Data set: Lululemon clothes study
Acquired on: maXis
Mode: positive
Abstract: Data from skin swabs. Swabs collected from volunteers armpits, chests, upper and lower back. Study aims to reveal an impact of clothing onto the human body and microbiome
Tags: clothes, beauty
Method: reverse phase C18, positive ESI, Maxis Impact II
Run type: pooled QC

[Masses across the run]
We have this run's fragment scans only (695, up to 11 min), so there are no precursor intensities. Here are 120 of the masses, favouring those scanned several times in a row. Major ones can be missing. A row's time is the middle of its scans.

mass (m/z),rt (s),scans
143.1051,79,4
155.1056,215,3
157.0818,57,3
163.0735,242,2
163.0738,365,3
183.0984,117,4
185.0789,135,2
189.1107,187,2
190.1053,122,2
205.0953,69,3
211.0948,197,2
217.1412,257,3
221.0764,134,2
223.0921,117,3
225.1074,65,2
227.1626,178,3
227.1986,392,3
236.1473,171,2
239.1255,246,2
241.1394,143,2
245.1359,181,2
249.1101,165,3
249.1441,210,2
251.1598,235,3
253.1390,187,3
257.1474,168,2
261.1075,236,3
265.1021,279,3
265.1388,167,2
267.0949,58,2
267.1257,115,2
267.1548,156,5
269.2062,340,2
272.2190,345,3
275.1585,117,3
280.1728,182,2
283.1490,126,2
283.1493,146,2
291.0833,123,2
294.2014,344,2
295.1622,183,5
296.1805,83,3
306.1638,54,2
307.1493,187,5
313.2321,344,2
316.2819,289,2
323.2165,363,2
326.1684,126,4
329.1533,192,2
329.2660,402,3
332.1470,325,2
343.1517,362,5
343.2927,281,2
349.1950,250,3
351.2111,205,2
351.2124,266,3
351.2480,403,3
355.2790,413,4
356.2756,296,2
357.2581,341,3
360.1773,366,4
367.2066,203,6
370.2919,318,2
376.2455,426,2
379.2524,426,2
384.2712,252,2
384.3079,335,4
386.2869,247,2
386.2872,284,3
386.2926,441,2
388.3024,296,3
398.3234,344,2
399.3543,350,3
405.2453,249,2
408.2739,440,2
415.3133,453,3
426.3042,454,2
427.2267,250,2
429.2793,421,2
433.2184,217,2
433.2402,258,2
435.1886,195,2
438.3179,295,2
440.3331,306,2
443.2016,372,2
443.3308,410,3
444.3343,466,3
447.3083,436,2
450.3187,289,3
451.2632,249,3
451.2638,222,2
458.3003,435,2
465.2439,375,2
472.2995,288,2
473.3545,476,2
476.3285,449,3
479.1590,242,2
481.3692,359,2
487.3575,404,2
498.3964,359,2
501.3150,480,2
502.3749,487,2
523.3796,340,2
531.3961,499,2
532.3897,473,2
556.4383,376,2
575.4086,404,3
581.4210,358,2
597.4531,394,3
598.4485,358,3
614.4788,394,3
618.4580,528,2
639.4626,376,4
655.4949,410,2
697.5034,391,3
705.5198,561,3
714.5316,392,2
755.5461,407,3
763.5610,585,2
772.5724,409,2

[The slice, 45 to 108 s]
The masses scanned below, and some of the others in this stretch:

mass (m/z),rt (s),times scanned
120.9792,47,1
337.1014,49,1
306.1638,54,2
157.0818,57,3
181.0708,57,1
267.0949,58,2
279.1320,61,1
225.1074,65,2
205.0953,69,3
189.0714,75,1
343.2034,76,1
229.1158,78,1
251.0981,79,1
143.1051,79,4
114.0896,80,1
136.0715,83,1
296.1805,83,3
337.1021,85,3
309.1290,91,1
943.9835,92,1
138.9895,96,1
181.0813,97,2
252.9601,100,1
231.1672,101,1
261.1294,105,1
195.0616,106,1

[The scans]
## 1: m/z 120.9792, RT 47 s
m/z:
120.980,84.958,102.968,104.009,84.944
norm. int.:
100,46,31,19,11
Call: Likely inorganic or metal-containing ion. A better scan would help confirm this. Estimated probability 0.75.

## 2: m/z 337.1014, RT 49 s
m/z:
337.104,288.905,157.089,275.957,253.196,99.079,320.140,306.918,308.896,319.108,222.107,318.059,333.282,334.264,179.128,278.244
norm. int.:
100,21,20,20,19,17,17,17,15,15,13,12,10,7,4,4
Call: Best ion formula, uncertain: C18H18NaO5+. This ion alone may not settle the call.

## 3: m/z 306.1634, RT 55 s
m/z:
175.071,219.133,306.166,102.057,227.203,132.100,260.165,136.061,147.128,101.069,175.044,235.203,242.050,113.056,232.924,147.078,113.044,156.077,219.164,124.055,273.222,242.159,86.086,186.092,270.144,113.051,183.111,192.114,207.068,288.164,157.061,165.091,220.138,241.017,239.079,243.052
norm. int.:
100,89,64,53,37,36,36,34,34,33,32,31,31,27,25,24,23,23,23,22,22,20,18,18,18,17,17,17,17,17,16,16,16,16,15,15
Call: Best ion formula, uncertain: C12H24N3O6+. A better scan would help confirm this.

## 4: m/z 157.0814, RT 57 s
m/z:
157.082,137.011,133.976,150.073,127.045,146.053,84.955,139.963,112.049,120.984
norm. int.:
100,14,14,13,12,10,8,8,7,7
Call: Best ion formula, uncertain: C6H14NaO3+. A better scan would help confirm this.

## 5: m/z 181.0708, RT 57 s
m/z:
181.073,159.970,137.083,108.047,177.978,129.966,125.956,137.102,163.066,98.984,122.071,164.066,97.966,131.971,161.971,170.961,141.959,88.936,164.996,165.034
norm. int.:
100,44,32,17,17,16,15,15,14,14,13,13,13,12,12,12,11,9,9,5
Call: Best ion formula, uncertain: C7H9N4O2+. A better scan would help confirm this. Much of the strong signal is not assigned to this ion.

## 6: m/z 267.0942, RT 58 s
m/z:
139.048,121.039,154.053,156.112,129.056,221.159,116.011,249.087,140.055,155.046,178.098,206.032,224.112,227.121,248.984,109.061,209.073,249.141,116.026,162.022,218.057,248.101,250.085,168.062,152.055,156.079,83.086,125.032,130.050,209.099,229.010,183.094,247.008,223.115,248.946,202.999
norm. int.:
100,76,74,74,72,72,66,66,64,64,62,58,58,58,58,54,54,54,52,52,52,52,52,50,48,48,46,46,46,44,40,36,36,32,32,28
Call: Precursor loses C6H10O4 to 121.039. Low-mass fragments fit 83.086 C6H11+. Tentative formulas, best first: C12H15N2O5+ 0.19.

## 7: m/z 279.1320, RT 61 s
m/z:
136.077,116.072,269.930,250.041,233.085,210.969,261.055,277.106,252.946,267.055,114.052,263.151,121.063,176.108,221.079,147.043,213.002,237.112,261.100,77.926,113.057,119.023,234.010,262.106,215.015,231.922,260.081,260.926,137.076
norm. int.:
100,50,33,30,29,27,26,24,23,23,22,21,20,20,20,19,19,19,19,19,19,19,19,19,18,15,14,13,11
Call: Best ion formula, uncertain: C14H19N2O4+. A better scan would help confirm this.

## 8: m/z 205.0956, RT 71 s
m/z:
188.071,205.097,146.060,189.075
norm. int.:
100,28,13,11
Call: [M+H]+, C11H12N2O2, NC(Cc1c[nH]c2ccccc12)C(=O)O, Tryptophan [level 2] Ambiguous: O=C(O)CNCc1c[nH]c2ccccc12 fits too.
Peak assignments:
146.060 C9H8NO+ (C2H5NO lost)
188.071 C11H10NO2+ (NH3 lost)
205.097 precursor

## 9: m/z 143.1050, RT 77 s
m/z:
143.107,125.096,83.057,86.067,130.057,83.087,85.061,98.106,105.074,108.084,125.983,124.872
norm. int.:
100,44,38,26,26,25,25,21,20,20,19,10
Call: Best ion formula, uncertain: C8H15O2+. A better scan would help confirm this.

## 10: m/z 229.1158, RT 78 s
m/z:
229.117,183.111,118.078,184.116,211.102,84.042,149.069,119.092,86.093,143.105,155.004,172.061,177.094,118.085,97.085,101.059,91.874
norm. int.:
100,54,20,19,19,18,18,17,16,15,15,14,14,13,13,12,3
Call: The ion is C10H17N2O4+. A better scan would help confirm this.

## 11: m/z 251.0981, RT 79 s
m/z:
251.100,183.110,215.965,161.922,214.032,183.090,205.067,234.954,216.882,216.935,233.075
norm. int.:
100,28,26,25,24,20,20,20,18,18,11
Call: Best ion formula, uncertain: C10H16N2NaO4+. This ion alone may not settle the call.

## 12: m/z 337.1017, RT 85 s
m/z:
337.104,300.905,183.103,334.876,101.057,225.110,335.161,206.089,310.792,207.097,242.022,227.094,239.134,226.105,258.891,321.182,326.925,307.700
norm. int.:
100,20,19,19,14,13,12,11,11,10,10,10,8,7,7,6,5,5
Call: Best ion formula, uncertain: C18H18NaO5+. This ion alone may not settle the call.

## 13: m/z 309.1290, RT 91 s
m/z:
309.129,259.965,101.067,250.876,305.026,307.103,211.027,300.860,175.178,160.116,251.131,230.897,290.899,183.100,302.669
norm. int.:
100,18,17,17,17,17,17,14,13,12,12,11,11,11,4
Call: Best ion formula, uncertain: C14H22NaO6+. This ion alone may not settle the call. Much of the strong signal is not assigned to this ion.

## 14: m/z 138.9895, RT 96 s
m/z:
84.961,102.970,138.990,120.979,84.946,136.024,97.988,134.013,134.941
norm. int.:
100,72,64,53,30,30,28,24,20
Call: Likely inorganic or metal-containing ion. Estimated probability 0.80.

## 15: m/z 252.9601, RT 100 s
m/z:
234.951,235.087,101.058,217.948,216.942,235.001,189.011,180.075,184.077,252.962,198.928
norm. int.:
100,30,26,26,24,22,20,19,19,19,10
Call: Likely inorganic or metal-containing ion. A better scan would help confirm this. Estimated probability 0.77.

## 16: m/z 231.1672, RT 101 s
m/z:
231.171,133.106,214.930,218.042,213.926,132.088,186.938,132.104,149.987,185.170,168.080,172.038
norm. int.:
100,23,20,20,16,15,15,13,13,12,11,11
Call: Best ion formula, uncertain: C11H23N2O3+. A better scan would help confirm this. Much of the strong signal is not assigned to this ion.

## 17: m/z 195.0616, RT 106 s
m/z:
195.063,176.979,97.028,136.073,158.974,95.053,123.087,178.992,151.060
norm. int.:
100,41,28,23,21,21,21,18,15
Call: Best ion formula, uncertain: C8H12NaO4+. A better scan would help confirm this.

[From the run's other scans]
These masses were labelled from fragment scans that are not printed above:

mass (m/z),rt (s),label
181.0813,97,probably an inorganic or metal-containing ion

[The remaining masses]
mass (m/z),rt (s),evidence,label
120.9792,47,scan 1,probably an inorganic or metal-containing ion
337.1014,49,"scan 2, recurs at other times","tentatively C18H18NaO5+ (perhaps background, or a peak's tail)"
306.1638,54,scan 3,tentatively C12H24N3O6+
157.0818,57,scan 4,tentatively C6H14NaO3+
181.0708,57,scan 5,tentatively C7H9N4O2+ (the spectrum may be mixed)
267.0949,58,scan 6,unknown
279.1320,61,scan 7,tentatively C14H19N2O4+
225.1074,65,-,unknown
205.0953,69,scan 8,"putatively Tryptophan or an isomer, C11H12N2O2 [M+H]+"
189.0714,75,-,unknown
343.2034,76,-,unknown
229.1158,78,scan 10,probably C10H17N2O4+
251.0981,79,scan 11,tentatively C10H16N2NaO4+
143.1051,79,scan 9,tentatively C8H15O2+
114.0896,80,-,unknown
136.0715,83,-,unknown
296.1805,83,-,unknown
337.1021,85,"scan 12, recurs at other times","tentatively C18H18NaO5+ (perhaps background, or a peak's tail)"
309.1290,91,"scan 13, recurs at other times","tentatively C14H22NaO6+ (the spectrum may be mixed) (perhaps background, or a peak's tail)"
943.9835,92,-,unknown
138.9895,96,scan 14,probably an inorganic or metal-containing ion
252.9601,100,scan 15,probably an inorganic or metal-containing ion
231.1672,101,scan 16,tentatively C11H23N2O3+ (the spectrum may be mixed)
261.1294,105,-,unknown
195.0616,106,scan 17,tentatively C8H12NaO4+